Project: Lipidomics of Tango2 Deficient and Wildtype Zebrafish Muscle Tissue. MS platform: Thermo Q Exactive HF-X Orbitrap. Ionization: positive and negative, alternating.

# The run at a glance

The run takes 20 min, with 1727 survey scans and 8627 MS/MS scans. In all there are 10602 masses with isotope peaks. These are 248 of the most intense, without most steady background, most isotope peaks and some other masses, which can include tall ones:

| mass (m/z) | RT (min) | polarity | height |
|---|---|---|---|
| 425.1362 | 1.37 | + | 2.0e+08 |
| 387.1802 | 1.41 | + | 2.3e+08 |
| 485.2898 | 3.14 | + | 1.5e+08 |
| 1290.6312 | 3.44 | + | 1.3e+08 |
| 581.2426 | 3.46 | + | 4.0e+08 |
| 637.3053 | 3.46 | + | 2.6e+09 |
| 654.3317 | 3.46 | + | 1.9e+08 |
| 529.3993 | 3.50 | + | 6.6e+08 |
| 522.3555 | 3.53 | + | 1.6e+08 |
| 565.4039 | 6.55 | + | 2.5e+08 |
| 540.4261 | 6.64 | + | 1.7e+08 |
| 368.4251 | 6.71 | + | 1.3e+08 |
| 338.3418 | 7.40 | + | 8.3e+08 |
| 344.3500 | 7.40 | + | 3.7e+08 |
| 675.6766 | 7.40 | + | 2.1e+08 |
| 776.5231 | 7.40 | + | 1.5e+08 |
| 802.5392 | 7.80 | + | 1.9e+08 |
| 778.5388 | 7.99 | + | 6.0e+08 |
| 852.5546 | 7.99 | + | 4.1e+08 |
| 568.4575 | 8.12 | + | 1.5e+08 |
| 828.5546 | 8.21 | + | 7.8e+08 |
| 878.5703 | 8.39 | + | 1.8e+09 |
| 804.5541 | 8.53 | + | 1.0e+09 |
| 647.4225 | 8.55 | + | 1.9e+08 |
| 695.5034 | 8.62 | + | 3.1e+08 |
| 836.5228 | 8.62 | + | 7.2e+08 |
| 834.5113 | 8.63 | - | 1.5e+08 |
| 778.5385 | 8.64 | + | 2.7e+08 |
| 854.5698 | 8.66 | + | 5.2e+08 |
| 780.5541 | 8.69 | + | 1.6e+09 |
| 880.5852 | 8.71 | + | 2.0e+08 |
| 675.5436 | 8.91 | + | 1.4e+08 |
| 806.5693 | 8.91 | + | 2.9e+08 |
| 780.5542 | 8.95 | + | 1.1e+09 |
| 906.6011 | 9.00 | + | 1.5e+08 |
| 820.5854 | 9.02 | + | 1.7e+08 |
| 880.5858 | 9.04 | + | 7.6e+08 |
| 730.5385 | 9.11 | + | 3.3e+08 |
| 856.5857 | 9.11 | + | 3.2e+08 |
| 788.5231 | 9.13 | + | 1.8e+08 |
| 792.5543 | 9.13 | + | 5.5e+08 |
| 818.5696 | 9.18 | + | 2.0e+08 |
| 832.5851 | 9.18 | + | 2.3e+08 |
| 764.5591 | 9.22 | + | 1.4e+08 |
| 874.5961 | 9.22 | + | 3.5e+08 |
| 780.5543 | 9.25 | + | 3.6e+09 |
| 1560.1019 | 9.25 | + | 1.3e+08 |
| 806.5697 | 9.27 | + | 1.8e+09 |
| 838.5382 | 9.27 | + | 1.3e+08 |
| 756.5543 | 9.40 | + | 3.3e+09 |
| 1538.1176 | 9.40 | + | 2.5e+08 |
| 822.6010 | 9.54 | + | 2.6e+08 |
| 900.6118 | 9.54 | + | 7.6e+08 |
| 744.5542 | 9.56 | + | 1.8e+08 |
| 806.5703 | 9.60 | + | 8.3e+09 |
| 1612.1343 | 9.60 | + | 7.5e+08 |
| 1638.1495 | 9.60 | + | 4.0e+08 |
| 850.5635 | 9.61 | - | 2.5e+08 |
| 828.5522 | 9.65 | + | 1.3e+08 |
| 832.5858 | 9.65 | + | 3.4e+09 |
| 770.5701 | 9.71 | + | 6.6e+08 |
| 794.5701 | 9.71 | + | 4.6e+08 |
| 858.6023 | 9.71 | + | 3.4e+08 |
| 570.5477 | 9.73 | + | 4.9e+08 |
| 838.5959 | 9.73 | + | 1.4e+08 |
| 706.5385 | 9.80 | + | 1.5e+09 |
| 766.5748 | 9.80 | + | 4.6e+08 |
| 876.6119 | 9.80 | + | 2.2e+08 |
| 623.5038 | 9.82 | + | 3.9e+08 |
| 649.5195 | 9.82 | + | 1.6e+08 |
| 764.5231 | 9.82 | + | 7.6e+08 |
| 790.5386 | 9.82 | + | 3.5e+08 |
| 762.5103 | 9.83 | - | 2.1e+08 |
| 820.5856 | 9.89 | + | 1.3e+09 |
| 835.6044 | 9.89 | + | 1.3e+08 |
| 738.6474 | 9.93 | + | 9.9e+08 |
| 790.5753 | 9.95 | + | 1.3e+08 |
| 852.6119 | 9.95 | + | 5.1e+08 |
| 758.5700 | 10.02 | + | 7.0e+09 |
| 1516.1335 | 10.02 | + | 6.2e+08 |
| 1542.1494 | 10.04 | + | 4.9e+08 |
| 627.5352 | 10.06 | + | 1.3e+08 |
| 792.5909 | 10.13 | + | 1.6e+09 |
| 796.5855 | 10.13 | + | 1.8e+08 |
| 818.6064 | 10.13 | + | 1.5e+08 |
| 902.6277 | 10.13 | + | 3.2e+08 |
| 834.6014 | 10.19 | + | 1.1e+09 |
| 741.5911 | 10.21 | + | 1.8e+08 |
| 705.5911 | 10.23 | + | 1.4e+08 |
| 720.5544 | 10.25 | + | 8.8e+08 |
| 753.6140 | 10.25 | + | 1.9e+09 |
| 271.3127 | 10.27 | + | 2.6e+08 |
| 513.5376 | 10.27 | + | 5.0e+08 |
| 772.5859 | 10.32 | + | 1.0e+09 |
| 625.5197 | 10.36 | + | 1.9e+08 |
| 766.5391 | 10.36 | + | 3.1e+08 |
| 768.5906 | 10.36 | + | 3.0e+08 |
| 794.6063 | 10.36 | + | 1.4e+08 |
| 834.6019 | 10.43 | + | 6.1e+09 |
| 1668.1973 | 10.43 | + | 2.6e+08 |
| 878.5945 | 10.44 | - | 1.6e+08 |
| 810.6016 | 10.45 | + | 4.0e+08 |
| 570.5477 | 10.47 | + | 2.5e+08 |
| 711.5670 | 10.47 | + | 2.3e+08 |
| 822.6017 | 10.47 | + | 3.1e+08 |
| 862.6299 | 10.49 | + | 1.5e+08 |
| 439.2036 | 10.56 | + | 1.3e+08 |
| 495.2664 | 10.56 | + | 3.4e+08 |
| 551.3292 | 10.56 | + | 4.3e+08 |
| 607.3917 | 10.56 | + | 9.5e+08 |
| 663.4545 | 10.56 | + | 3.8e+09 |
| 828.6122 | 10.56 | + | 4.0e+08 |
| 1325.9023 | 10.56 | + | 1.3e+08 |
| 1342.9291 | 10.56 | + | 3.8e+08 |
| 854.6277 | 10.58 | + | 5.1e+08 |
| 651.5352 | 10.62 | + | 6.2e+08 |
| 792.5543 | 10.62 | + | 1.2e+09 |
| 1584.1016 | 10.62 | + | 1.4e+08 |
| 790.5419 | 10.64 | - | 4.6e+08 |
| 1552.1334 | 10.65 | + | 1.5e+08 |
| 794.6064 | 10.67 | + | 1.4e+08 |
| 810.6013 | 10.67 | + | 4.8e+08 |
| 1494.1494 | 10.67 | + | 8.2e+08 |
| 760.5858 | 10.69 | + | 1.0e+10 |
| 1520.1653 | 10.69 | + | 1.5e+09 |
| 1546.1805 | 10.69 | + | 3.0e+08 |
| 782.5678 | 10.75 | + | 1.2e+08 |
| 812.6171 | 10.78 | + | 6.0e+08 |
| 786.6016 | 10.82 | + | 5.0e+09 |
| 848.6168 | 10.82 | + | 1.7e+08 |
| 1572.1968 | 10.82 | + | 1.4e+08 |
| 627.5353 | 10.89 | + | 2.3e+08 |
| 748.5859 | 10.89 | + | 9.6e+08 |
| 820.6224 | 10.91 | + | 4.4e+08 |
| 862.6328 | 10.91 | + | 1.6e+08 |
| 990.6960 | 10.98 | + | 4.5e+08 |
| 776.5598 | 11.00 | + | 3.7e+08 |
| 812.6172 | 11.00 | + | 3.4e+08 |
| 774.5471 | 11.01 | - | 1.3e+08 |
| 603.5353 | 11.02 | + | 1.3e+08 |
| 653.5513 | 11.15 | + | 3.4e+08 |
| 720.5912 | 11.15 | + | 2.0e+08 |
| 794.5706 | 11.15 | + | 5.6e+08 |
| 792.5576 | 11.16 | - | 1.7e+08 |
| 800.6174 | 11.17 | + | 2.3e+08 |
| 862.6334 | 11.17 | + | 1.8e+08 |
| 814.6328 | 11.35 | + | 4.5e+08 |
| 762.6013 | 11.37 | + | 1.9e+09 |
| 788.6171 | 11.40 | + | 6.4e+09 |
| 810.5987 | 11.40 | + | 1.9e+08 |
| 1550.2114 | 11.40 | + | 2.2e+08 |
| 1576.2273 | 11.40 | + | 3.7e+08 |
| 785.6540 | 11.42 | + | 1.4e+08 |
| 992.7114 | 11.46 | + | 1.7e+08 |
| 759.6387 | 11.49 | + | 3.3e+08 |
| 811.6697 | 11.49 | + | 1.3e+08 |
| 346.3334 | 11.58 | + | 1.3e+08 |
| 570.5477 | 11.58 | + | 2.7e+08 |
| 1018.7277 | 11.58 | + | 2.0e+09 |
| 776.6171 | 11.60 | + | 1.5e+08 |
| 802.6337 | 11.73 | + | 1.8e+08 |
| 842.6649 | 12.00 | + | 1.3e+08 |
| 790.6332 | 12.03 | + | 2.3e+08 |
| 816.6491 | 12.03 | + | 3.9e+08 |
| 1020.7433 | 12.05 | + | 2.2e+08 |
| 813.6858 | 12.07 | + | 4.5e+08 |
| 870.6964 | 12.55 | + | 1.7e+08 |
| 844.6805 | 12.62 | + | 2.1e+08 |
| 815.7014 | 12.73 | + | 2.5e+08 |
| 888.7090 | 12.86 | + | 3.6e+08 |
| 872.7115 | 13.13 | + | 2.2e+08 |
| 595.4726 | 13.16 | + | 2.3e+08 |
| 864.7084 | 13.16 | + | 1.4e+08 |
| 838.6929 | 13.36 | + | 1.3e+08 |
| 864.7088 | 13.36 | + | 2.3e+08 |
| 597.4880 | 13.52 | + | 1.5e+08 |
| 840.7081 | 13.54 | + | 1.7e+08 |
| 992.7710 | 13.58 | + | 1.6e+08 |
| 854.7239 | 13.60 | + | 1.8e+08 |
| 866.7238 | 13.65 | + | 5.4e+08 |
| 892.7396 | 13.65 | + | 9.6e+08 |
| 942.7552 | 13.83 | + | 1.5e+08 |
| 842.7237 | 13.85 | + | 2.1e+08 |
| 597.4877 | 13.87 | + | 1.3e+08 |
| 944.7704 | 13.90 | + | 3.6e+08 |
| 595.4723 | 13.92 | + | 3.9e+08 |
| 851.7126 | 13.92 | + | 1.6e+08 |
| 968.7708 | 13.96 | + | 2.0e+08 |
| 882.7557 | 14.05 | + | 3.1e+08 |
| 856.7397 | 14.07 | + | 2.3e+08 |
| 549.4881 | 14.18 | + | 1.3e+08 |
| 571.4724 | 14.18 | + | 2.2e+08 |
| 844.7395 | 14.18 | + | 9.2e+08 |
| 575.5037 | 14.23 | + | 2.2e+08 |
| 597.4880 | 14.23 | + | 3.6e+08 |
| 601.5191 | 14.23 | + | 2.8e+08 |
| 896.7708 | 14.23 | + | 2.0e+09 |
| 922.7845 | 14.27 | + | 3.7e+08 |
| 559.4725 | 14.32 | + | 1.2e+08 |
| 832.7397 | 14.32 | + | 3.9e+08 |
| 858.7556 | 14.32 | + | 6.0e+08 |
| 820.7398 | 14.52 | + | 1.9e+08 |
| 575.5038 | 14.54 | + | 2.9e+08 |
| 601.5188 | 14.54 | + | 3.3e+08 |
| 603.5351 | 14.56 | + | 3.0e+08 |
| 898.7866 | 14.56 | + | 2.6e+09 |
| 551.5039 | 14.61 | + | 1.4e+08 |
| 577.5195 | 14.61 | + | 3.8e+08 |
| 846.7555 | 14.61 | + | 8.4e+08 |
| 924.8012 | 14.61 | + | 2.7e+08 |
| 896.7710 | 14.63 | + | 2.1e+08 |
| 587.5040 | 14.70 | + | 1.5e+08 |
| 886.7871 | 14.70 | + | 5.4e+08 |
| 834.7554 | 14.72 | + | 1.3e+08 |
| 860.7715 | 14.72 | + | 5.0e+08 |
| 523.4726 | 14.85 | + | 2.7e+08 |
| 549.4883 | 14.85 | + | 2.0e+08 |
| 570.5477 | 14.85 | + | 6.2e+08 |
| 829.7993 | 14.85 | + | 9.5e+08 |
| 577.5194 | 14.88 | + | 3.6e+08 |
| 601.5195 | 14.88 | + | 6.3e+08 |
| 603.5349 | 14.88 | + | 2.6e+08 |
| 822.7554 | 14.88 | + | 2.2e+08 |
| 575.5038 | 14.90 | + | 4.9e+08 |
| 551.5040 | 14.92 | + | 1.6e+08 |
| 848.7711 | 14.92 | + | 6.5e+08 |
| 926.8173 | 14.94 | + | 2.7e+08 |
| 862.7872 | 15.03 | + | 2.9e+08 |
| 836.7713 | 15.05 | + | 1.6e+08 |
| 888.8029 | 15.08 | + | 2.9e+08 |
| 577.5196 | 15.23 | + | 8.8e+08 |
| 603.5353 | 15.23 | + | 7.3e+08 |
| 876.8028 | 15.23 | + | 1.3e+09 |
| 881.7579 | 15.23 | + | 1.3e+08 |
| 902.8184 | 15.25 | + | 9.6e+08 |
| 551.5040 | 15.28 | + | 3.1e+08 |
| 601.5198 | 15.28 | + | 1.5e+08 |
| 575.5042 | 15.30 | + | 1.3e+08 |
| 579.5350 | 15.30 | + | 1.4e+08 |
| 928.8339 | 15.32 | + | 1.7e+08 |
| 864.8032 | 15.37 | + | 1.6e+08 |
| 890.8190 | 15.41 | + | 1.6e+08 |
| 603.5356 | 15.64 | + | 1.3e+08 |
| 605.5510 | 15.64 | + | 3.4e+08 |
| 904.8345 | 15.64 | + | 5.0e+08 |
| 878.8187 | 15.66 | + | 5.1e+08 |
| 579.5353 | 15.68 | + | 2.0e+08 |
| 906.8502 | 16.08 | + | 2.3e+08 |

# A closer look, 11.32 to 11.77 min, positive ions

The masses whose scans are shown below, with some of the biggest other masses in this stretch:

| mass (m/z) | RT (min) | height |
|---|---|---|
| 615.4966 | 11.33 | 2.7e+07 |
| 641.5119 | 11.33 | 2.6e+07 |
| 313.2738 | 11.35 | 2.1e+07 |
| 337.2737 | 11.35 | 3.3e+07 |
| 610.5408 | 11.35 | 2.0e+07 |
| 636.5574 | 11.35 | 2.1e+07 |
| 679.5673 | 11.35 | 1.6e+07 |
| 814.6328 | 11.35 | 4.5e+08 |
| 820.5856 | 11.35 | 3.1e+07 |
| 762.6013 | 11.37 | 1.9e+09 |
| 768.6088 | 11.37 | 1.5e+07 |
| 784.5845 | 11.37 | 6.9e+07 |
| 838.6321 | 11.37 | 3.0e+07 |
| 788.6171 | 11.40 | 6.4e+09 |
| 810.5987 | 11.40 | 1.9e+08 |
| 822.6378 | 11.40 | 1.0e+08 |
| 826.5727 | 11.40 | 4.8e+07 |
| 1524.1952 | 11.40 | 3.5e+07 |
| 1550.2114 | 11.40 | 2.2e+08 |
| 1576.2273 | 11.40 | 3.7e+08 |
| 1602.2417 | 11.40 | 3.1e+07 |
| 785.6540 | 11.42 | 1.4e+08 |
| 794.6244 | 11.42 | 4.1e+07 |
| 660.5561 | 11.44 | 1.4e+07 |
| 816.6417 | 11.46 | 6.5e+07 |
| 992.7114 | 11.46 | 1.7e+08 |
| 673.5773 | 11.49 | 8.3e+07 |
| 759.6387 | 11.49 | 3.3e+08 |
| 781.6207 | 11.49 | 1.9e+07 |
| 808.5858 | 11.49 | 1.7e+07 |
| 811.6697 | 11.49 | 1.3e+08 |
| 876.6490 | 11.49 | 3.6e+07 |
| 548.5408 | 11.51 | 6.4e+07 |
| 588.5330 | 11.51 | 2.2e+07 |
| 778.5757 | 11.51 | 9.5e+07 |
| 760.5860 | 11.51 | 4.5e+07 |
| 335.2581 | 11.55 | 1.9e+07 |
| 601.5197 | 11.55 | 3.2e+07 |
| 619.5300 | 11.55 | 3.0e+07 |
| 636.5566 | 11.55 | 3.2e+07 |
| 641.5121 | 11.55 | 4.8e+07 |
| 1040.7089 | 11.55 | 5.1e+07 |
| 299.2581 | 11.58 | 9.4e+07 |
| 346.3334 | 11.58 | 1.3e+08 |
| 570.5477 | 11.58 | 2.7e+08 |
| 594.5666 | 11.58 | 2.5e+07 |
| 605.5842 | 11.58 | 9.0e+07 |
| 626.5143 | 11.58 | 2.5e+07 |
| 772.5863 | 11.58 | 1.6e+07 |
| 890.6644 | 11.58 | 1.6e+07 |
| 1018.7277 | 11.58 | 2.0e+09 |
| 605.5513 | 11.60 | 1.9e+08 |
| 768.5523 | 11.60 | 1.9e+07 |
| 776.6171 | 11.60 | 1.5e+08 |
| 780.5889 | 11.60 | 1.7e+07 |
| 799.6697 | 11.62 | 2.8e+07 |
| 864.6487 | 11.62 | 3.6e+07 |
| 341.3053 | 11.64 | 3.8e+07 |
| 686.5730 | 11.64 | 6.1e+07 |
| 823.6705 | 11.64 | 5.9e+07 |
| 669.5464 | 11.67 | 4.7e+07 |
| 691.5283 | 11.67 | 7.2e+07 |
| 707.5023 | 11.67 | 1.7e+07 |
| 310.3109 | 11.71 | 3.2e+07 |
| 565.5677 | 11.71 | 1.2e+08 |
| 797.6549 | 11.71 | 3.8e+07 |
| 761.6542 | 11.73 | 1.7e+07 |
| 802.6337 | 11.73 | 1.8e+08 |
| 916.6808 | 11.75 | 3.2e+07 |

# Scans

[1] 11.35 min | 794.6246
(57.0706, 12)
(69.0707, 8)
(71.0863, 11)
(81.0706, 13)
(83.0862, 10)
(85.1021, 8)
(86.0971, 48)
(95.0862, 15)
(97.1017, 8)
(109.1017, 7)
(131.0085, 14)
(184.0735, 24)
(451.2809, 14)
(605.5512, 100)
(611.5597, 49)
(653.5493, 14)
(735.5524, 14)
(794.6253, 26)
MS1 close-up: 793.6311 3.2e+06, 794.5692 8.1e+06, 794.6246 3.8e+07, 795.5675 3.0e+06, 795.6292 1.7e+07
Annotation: Neutral losses: C3H9N to 735.5524. Small ions: 109.1017 C8H13+, 97.1017 C7H13+, 95.0862 C7H11+, 86.0971 C5H12N+, 85.1021 C6H13+, 83.0862 C6H11+, 81.0706 C6H9+, 71.0863 C5H11+, 69.0707 C5H9+, 57.0706 C4H9+.

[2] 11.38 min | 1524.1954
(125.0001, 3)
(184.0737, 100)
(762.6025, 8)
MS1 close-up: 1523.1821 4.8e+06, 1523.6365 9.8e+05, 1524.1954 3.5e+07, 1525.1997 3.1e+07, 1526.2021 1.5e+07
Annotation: A weak lead: PC 34:0, C42H84NO8P, [2M+H]+. Another ion of the same compound would help confirm this.
Peaks: 184.0737: C5H15NO4P+

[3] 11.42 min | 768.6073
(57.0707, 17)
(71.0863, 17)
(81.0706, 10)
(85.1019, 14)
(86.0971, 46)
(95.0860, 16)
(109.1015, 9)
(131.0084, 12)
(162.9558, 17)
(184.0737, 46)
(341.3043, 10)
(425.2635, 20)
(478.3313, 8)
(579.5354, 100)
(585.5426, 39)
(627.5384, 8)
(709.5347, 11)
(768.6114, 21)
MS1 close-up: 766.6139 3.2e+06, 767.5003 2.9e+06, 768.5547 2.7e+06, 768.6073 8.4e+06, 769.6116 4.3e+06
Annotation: Neutral losses: C3H9N to 709.5347. Small ions: 109.1015 C8H13+, 95.0860 C7H11+, 86.0971 C5H12N+, 85.1019 C6H13+, 81.0706 C6H9+, 71.0863 C5H11+, 57.0707 C4H9+.

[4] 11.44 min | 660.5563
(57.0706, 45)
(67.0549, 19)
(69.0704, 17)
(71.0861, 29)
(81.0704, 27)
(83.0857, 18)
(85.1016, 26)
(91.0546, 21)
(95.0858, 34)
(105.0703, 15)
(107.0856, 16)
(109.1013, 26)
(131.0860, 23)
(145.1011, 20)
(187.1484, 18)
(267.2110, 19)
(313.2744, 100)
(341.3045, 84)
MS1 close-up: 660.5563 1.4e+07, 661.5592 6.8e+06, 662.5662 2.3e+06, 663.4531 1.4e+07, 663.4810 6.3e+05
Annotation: Likely formula C41H70O5 ([M+NH4]+, ion C41H74NO5+). Class: Glycerolipids.
Peaks: 57.0706: C4H9+; 67.0549: C5H7+; 69.0704: C5H9+; 71.0861: C5H11+; 81.0704: C6H9+; 83.0857: C6H11+; 85.1016: C6H13+; 91.0546: C7H7+; 95.0858: C7H11+; 105.0703: C8H9+; 107.0856: C8H11+; 109.1013: C8H13+; 131.0860: C10H11+; 145.1011: C11H13+; 187.1484: C14H19+; 267.2110: C20H27+; 313.2744: C19H37O3+

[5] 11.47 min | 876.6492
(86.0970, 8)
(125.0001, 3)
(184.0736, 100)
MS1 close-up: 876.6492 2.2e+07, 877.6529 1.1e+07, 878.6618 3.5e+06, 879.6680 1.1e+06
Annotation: Likely formula C51H90NO8P ([M+H]+, ion C51H91NO8P+). Class: Glycerophospholipids.
Peaks: 86.0970: C5H12N+; 184.0736: C5H15NO4P+

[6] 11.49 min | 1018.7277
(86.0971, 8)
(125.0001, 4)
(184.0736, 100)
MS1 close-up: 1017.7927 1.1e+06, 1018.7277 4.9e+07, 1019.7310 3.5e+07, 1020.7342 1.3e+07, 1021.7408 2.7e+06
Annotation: A weak lead: PC 54:12, C62H100NO8P, [M+H]+.
Peaks: 86.0971: C5H12N+; 125.0001: C2H6O4P+; 184.0736: C5H15NO4P+

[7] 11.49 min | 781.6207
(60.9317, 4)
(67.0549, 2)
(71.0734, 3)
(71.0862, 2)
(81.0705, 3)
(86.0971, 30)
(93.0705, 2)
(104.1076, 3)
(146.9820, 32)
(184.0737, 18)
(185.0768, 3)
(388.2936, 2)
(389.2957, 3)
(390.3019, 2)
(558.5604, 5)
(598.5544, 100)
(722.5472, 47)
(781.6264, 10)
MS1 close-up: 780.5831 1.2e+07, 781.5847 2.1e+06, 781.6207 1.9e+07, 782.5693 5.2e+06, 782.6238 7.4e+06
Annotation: Likely formula C43H87N2O6P ([M+Na]+, ion C43H87N2NaO6P+). Class: Sphingolipids.
Peaks: 86.0971: C5H12N+; 146.9820: C2H5NaO4P+; 598.5544: C38H73NNaO2+ (C5H14NO4P lost); 722.5472: C40H78NNaO6P+ (C3H9N lost); 781.6264: C43H87N2NaO6P+ precursor

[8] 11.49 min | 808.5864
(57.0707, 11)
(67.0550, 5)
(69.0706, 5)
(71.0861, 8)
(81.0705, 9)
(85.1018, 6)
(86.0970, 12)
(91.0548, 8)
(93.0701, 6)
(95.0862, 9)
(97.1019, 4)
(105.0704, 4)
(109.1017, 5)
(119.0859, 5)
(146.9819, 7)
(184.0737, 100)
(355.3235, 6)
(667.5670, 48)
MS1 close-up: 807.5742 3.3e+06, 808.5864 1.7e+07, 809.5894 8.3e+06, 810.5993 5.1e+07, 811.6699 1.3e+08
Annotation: The ion is C46H83NO8P+. Class: Glycerophospholipids.
Peaks: 57.0707: C4H9+; 67.0550: C5H7+; 69.0706: C5H9+; 71.0861: C5H11+; 81.0705: C6H9+; 85.1018: C6H13+; 86.0970: C5H12N+; 91.0548: C7H7+; 93.0701: C7H9+; 95.0862: C7H11+; 97.1019: C7H13+; 105.0704: C8H9+; 109.1017: C8H13+; 119.0859: C9H11+; 184.0737: C5H15NO4P+; 355.3235: C22H43O3+

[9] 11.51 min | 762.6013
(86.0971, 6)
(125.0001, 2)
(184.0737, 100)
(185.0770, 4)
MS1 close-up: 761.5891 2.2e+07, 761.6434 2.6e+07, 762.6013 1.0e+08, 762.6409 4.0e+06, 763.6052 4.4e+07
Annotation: Comes out with scan 2, and together they fit one molecule, C42H84NO8P, as [2M+H]+ there and [M+H]+ here. phosphatidylcholine; PC 34:0; C42H84NO8P; [M+H]+. Only the total of carbons and double bonds is known.
Peaks: 86.0971: C5H12N+; 184.0737: C5H15NO4P+

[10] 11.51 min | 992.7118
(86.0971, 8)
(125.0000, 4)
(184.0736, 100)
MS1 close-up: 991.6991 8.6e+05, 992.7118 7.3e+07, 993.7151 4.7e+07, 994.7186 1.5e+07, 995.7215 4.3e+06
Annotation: Likely formula C60H98NO8P ([M+H]+, ion C60H99NO8P+). Class: Glycerophospholipids.
Peaks: 86.0971: C5H12N+; 184.0736: C5H15NO4P+

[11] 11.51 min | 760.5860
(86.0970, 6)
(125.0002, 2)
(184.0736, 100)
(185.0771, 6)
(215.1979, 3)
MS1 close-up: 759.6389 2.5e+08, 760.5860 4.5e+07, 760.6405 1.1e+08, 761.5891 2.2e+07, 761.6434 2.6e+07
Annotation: Likely formula C42H82NO8P ([M+H]+, ion C42H83NO8P+). Class: Glycerophospholipids.
Peaks: 86.0970: C5H12N+; 184.0736: C5H15NO4P+

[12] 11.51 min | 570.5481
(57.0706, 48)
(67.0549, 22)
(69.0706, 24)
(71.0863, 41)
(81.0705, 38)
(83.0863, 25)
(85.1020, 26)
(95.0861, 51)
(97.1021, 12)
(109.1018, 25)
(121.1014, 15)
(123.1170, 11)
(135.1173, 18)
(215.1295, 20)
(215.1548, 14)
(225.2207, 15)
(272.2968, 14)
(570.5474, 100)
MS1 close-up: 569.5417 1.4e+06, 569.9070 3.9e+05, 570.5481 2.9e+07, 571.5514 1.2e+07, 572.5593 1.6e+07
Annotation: Tentative formulas, best first: C35H72NO4+, score 0.74. Assuming C35H72NO4+: peaks explained: 272.2968 C17H38NO+, 215.1295 C11H19O4+, 135.1173 C10H15+, 123.1170 C9H15+, 121.1014 C9H13+, 109.1018 C8H13+, 97.1021 C7H13+, 95.0861 C7H11+, 85.1020 C6H13+, 83.0863 C6H11+, 81.0705 C6H9+, 71.0863 C5H11+, 69.0706 C5H9+, 67.0549 C5H7+, 57.0706 C4H9+.

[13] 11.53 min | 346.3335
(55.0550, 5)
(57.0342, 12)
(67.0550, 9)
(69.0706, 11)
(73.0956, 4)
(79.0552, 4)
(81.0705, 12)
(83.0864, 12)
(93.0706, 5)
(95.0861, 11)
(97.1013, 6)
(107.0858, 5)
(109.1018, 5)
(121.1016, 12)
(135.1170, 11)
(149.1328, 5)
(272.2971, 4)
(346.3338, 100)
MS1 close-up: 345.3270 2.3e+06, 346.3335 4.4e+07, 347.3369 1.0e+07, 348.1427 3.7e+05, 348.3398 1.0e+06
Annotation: Tentative formulas, best first: C20H44NO3+, score 0.50. Small ions: 135.1170 C10H15+, 121.1016 C9H13+, 109.1018 C8H13+, 107.0858 C8H11+, 97.1013 C7H13+, 95.0861 C7H11+, 93.0706 C7H9+, 83.0864 C6H11+, 81.0705 C6H9+, 79.0552 C6H7+, 69.0706 C5H9+, 67.0550 C5H7+, 57.0342 C3H5O+, 55.0550 C4H7+.

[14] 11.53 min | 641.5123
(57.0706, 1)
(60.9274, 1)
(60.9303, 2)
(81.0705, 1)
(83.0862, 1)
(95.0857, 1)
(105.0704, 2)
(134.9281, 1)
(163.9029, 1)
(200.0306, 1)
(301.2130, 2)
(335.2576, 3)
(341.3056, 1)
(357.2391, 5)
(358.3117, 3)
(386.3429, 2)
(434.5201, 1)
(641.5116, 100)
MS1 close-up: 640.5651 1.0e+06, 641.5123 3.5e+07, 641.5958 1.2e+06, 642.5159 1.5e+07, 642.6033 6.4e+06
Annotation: Best ion formula, uncertain: C39H70NaO5+. Another ion of the same compound would help confirm this.

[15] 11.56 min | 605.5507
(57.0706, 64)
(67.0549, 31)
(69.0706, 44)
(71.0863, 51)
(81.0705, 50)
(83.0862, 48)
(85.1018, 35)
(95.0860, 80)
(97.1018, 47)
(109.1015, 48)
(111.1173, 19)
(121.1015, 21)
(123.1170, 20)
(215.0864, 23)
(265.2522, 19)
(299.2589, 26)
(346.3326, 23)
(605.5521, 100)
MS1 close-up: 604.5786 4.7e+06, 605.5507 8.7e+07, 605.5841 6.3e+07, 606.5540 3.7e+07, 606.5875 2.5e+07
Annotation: The ion is C39H73O4+. Class: Glycerolipids.
Peaks: 57.0706: C4H9+; 67.0549: C5H7+; 69.0706: C5H9+; 71.0863: C5H11+; 81.0705: C6H9+; 83.0862: C6H11+; 85.1018: C6H13+; 95.0860: C7H11+; 97.1018: C7H13+; 109.1015: C8H13+; 111.1173: C8H15+; 121.1015: C9H13+; 123.1170: C9H15+; 299.2589: C18H35O3+; 605.5521: C39H73O4+ precursor

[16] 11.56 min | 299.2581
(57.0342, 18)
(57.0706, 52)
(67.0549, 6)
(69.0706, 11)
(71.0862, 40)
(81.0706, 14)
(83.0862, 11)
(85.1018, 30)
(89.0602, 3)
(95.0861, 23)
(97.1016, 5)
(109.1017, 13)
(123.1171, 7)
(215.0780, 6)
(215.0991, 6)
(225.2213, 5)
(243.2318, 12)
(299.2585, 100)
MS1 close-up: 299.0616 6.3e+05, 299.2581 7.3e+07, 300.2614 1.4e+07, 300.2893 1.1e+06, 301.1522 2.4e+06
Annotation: The ion is C18H35O3+. Class: Glycerolipids.
Peaks: 57.0342: C3H5O+; 57.0706: C4H9+; 67.0549: C5H7+; 69.0706: C5H9+; 71.0862: C5H11+; 81.0706: C6H9+; 83.0862: C6H11+; 85.1018: C6H13+; 95.0861: C7H11+; 97.1016: C7H13+; 109.1017: C8H13+ (C10H22O3 lost); 123.1171: C9H15+ (C9H20O3 lost); 225.2213: C15H29O+ (C3H6O2 lost); 243.2318: C15H31O2+ (C3H4O lost); 299.2585: C18H35O3+ precursor

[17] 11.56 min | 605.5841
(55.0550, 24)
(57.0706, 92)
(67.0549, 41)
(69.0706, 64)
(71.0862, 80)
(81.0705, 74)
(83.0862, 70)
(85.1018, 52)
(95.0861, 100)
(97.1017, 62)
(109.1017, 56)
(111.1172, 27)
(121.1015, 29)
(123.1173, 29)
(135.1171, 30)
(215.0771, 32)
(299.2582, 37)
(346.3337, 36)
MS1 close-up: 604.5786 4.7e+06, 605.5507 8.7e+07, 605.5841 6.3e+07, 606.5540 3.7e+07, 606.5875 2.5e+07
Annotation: Small ions: 135.1171 C10H15+, 123.1173 C9H15+, 121.1015 C9H13+, 111.1172 C8H15+, 109.1017 C8H13+, 97.1017 C7H13+, 95.0861 C7H11+, 85.1018 C6H13+, 83.0862 C6H11+, 81.0705 C6H9+, 71.0862 C5H11+, 69.0706 C5H9+, 67.0549 C5H7+, 57.0706 C4H9+, 55.0550 C4H7+. The spectrum may be mixed.

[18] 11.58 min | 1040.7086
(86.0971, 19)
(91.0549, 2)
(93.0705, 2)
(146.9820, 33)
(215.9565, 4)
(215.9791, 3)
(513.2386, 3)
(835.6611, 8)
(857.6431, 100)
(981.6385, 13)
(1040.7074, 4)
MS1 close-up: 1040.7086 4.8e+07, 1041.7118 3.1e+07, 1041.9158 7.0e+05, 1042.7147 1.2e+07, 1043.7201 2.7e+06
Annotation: Elutes with scan 6, and the two masses fit one molecule, C62H100NO8P, as [M+H]+ there and [M+Na]+ here. Without that clue: Neutral losses: C3H9N to 981.6385. Small ions: 86.0971 C5H12N+.

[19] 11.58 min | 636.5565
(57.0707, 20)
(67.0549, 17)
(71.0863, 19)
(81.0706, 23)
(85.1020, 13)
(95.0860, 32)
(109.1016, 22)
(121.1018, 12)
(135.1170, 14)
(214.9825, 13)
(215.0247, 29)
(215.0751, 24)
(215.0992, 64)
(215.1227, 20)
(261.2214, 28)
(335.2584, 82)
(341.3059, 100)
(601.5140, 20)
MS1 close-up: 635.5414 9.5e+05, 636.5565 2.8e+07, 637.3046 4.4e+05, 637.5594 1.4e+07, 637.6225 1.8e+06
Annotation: Comes out with scan 14, and together they fit one molecule, C39H70O5, as [M+Na]+ there and [M+NH4]+ here. That would make the ion C39H74NO5+.
Peaks: 57.0707: C4H9+; 67.0549: C5H7+; 71.0863: C5H11+; 81.0706: C6H9+; 85.1020: C6H13+; 95.0860: C7H11+; 109.1016: C8H13+; 121.1018: C9H13+; 135.1170: C10H15+; 261.2214: C18H29O+; 335.2584: C21H35O3+; 341.3059: C21H41O3+

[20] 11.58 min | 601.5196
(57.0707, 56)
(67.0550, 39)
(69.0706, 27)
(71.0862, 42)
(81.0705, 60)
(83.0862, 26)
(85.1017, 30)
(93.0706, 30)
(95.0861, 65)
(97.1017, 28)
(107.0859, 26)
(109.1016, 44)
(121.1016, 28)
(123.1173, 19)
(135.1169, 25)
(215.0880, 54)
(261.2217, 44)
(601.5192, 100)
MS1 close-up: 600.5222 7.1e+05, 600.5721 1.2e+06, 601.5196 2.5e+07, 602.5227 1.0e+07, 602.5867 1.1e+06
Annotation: The ion is C39H69O4+. Class: Glycerolipids.
Peaks: 57.0707: C4H9+; 67.0550: C5H7+; 69.0706: C5H9+; 71.0862: C5H11+; 81.0705: C6H9+; 83.0862: C6H11+; 85.1017: C6H13+; 93.0706: C7H9+; 95.0861: C7H11+; 97.1017: C7H13+; 107.0859: C8H11+; 109.1016: C8H13+; 121.1016: C9H13+; 123.1173: C9H15+; 135.1169: C10H15+; 261.2217: C18H29O+; 601.5192: C39H69O4+ precursor

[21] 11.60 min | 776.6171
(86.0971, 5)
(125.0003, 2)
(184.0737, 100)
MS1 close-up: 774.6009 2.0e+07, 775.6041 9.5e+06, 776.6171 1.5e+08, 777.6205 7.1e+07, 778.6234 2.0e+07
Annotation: Lipid PC 35:0 (C43H86NO8P, [M+H]+); chains and positions are not fixed.
Peaks: 86.0971: C5H12N+; 184.0737: C5H15NO4P+

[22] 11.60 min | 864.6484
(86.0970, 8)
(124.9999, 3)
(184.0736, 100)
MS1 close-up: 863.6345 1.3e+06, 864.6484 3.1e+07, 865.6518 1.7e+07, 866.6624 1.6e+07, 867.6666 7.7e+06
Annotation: Likely formula C50H90NO8P ([M+H]+, ion C50H91NO8P+). Class: Glycerophospholipids.
Peaks: 86.0970: C5H12N+; 184.0736: C5H15NO4P+

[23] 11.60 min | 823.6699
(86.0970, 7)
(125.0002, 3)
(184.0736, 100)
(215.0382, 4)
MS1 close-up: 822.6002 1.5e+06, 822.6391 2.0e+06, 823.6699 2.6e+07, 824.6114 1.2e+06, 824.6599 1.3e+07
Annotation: Best ion formula, uncertain: C46H93N2NaO6P+.
Peaks: 86.0970: C5H12N+

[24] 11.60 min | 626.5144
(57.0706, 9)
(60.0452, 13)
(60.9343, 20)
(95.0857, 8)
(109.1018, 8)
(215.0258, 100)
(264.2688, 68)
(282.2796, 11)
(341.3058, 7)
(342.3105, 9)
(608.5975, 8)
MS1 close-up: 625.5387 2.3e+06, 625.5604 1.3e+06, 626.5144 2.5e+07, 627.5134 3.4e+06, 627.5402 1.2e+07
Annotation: Best ion formula, uncertain: C40H68NO4+.

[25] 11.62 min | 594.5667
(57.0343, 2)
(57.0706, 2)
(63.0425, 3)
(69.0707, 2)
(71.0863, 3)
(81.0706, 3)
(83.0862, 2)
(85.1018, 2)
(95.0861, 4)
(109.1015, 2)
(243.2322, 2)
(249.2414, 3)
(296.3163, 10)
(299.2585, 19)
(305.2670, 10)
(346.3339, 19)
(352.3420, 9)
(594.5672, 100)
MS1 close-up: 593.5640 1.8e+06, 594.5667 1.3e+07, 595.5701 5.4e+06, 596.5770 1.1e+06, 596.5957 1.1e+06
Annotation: Small ions: 109.1015 C8H13+, 95.0861 C7H11+, 85.1018 C6H13+, 83.0862 C6H11+, 81.0706 C6H9+, 71.0863 C5H11+, 69.0707 C5H9+, 57.0706 C4H9+, 57.0343 C3H5O+.

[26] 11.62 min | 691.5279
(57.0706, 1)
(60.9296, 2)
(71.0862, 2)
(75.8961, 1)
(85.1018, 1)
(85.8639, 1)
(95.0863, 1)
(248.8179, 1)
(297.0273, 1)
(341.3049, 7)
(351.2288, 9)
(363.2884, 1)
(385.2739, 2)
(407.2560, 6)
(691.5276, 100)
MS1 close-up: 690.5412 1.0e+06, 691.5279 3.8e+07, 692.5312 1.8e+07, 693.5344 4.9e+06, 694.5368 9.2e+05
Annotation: Best ion formula, uncertain: C43H72NaO5+. Class: Glycerolipids.
Peaks: 57.0706: C4H9+; 71.0862: C5H11+; 85.1018: C6H13+; 95.0863: C7H11+; 341.3049: C21H41O3+; 363.2884: C21H40NaO3+; 407.2560: C25H36NaO3+; 691.5276: C43H72NaO5+ precursor

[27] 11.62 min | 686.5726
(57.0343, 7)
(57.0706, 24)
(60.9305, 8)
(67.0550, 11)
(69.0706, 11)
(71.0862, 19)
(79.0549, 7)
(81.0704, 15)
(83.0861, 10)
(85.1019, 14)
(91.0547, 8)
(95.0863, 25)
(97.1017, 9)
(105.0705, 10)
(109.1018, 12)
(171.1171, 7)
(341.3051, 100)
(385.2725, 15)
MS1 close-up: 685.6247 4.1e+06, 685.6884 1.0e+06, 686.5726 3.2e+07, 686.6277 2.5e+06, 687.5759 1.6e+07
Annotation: Appears at about the same time as scan 26, and the two masses fit one molecule, C43H72O5, as [M+Na]+ there and [M+NH4]+ here. That would make the ion C43H76NO5+.
Peaks: 57.0343: C3H5O+; 57.0706: C4H9+; 67.0550: C5H7+; 69.0706: C5H9+; 71.0862: C5H11+; 79.0549: C6H7+; 81.0704: C6H9+; 83.0861: C6H11+; 85.1019: C6H13+; 91.0547: C7H7+; 95.0863: C7H11+; 97.1017: C7H13+; 105.0705: C8H9+; 109.1018: C8H13+; 171.1171: C13H15+; 341.3051: C21H41O3+

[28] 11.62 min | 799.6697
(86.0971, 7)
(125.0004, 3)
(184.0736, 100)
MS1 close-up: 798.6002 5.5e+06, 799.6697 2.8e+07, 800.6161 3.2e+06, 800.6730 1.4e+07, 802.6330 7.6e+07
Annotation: SM 41:2;O2, C46H91N2O6P, [M+H]+; sphingomyelin by its class-specific fragments.
Peaks: 86.0971: C5H12N+; 184.0736: C5H15NO4P+

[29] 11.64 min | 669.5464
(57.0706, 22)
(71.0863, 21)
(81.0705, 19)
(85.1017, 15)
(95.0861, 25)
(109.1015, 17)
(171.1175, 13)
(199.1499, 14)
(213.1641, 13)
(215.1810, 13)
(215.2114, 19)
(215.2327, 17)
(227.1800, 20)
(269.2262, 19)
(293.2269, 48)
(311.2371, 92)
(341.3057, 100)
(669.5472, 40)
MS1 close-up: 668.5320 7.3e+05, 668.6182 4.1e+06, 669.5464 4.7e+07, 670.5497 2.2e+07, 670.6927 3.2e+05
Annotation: Elutes with scan 26, and together they fit one molecule, C43H72O5, as [M+Na]+ there and [M+H]+ here. Tentative: DG 18:0_22:6 (C43H72O5, [M+H]+). (diacylglycerol).
Peaks: 95.0861: C7H11+; 109.1015: C8H13+; 171.1175: C13H15+; 199.1499: C15H19+; 213.1641: C16H21+; 215.1810: C16H23+; 227.1800: C17H23+; 269.2262: C20H29+; 293.2269: C22H29+; 311.2371: C22H31O+; 341.3057: C21H41O3+; 669.5472: C43H73O5+ precursor

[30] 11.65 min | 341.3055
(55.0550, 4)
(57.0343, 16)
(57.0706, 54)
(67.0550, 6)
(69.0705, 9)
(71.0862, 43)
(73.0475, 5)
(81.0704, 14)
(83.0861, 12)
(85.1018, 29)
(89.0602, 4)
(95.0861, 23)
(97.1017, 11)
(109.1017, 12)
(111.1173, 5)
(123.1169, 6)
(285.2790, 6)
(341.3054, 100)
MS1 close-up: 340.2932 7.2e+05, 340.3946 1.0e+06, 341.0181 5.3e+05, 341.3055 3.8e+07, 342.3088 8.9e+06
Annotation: Appears at about the same time as scan 29, whose fragments include this mass, so it may be a piece broken off in the ion source. Without that clue: The ion is C21H41O3+. Class: Glycerolipids. May be an in-source fragment.
Peaks: 55.0550: C4H7+; 57.0343: C3H5O+; 57.0706: C4H9+; 67.0550: C5H7+; 69.0705: C5H9+; 71.0862: C5H11+; 81.0704: C6H9+; 83.0861: C6H11+; 85.1018: C6H13+; 95.0861: C7H11+; 97.1017: C7H13+; 109.1017: C8H13+; 111.1173: C8H15+; 123.1169: C9H15+; 285.2790: C18H37O2+ (C3H4O lost); 341.3054: C21H41O3+ precursor

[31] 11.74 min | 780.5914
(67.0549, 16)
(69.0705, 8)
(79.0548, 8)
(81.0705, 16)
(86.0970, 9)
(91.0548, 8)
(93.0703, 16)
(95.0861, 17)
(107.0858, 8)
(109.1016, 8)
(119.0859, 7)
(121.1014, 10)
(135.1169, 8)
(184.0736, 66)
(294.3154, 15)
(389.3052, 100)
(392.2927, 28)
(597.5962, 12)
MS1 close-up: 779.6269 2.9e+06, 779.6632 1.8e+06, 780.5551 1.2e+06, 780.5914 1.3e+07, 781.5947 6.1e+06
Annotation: Best ion formula, uncertain: C45H83NO7P+. Class: Glycerophospholipids.
Peaks: 67.0549: C5H7+; 69.0705: C5H9+; 79.0548: C6H7+; 81.0705: C6H9+; 86.0970: C5H12N+; 91.0548: C7H7+; 93.0703: C7H9+; 95.0861: C7H11+; 107.0858: C8H11+; 109.1016: C8H13+; 119.0859: C9H11+; 121.1014: C9H13+; 135.1169: C10H15+; 184.0736: C5H15NO4P+; 294.3154: C20H40N+; 389.3052: C25H41O3+; 392.2927: C20H43NO4P+

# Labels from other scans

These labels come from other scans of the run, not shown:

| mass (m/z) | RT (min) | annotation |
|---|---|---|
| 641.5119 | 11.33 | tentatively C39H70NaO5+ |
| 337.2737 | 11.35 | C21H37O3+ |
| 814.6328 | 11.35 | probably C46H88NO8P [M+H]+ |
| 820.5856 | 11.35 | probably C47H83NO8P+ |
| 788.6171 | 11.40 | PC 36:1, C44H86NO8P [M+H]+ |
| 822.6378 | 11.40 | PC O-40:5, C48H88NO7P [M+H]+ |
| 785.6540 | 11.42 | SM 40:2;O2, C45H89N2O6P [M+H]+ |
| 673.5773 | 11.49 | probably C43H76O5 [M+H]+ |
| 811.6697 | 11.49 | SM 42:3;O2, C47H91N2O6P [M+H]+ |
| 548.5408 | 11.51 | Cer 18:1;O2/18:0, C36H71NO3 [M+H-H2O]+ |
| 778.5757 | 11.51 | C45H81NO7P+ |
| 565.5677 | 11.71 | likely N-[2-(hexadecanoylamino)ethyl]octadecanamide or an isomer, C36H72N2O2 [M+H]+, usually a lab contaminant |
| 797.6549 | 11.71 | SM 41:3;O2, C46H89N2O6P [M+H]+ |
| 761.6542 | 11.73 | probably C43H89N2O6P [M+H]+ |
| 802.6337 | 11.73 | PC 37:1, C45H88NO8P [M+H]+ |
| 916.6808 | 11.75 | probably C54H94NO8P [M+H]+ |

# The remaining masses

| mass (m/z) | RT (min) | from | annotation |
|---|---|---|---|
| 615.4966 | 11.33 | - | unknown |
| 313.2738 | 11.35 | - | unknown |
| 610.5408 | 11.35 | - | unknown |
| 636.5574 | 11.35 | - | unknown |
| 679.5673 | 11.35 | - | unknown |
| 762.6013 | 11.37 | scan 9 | PC 34:0, C42H84NO8P [M+H]+ |
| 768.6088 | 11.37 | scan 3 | unknown |
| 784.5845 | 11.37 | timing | probably [M+Na]+ of the molecule that gives 762.6013 (PC 34:0) |
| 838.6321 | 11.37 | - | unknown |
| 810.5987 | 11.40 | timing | probably [M+Na]+ of the molecule that gives 788.6171 (PC 36:1) |
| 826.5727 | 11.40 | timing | probably [M+K]+ of the molecule that gives 788.6171 (PC 36:1) |
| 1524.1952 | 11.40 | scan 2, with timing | probably [2M+H]+ of the molecule that gives 762.6013 (PC 34:0) |
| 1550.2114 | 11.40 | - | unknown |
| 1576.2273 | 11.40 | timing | probably [2M+H]+ of the molecule that gives 788.6171 (PC 36:1) |
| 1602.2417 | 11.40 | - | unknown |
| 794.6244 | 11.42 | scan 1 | unknown |
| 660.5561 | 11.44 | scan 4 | probably C41H70O5 [M+NH4]+ |
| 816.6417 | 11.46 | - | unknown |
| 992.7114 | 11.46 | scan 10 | probably C60H98NO8P [M+H]+ |
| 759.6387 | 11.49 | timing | probably [M+H]+ of the molecule that gives 781.6207 (C43H87N2O6P) |
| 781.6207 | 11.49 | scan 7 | probably C43H87N2O6P [M+Na]+ |
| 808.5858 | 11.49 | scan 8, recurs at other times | C46H83NO8P+ (perhaps background, or a peak's tail) |
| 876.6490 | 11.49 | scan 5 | probably C51H90NO8P [M+H]+ |
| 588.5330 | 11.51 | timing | probably [M+Na]+ of the molecule that gives 548.5408 (Cer 18:1;O2/18:0) |
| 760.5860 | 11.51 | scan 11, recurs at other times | probably C42H82NO8P [M+H]+ (perhaps background, or a peak's tail) |
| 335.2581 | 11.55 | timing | probably an in-source fragment of the molecule that gives 636.5566 (C39H70O5) |
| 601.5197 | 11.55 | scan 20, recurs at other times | C39H69O4+ (perhaps background, or a peak's tail) |
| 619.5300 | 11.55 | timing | probably [M+H]+ of the molecule that gives 636.5566 (C39H70O5) |
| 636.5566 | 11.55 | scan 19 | probably C39H70O5 [M+NH4]+ |
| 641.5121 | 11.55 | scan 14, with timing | probably [M+Na]+ of the molecule that gives 636.5566 (C39H70O5) |
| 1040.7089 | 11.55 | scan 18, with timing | probably [M+Na]+ of the molecule that gives 1018.7277 (tentatively PC 54:12) |
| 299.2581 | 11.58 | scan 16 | C18H35O3+ |
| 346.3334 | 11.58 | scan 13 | unknown |
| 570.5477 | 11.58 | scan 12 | unknown |
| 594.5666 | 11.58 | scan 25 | unknown |
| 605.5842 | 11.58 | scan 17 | unknown |
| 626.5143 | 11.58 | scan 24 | tentatively C40H68NO4+ |
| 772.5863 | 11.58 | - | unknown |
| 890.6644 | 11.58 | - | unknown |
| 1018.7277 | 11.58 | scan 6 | tentatively PC 54:12, C62H100NO8P [M+H]+ |
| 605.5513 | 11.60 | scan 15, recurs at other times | C39H73O4+ (perhaps background, or a peak's tail) |
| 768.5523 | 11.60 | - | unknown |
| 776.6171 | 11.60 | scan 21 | PC 35:0, C43H86NO8P [M+H]+ |
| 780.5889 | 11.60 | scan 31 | tentatively C45H83NO7P+ |
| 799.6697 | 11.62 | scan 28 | SM 41:2;O2, C46H91N2O6P [M+H]+ |
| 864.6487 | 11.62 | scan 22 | probably C50H90NO8P [M+H]+ |
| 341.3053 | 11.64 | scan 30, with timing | C21H41O3+, probably an in-source fragment of the molecule that gives 669.5464 (tentatively DG 18:0_22:6 or an isomer) |
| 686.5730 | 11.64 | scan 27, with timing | probably [M+NH4]+ of the molecule that gives 669.5464 (tentatively DG 18:0_22:6 or an isomer) |
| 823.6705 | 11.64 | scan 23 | tentatively C46H93N2NaO6P+ |
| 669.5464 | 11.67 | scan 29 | tentatively DG 18:0_22:6 or an isomer, C43H72O5 [M+H]+ |
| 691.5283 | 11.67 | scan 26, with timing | probably [M+Na]+ of the molecule that gives 669.5464 (tentatively DG 18:0_22:6 or an isomer) |
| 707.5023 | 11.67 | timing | probably [M+K]+ of the molecule that gives 669.5464 (tentatively DG 18:0_22:6 or an isomer) |
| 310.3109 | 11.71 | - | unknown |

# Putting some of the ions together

- At 11.37 min, 3 masses probably come from one molecule, PC 34:0 (C42H84NO8P): 762.6013 [M+H]+, 784.5845 [M+Na]+ and 1524.1952 [2M+H]+.
- At 11.40 min, 4 masses probably come from one molecule, PC 36:1 (C44H86NO8P): 788.6171 [M+H]+, 810.5987 [M+Na]+, 826.5727 [M+K]+ and 1576.2273 [2M+H]+.
- At 11.49 min, 2 masses probably come from one molecule, C43H87N2O6P: 781.6207 [M+Na]+ and 759.6387 [M+H]+.
- At 11.51 min, 2 masses probably come from one molecule, Cer 18:1;O2/18:0 (C36H71NO3): 548.5408 [M+H-H2O]+ and 588.5330 [M+Na]+.
- At 11.55 min, 4 masses probably come from one molecule, C39H70O5: 636.5566 [M+NH4]+, 619.5300 [M+H]+, 641.5121 [M+Na]+ and 335.2581 fragment.
- At 11.58 min, 2 masses probably come from one molecule, tentatively PC 54:12 (C62H100NO8P): 1018.7277 [M+H]+ and 1040.7089 [M+Na]+.
- At 11.67 min, 5 masses probably come from one molecule, tentatively DG 18:0_22:6 or an isomer (C43H72O5): 669.5464 [M+H]+, 691.5283 [M+Na]+, 686.5730 [M+NH4]+, 707.5023 [M+K]+ and 341.3053 fragment.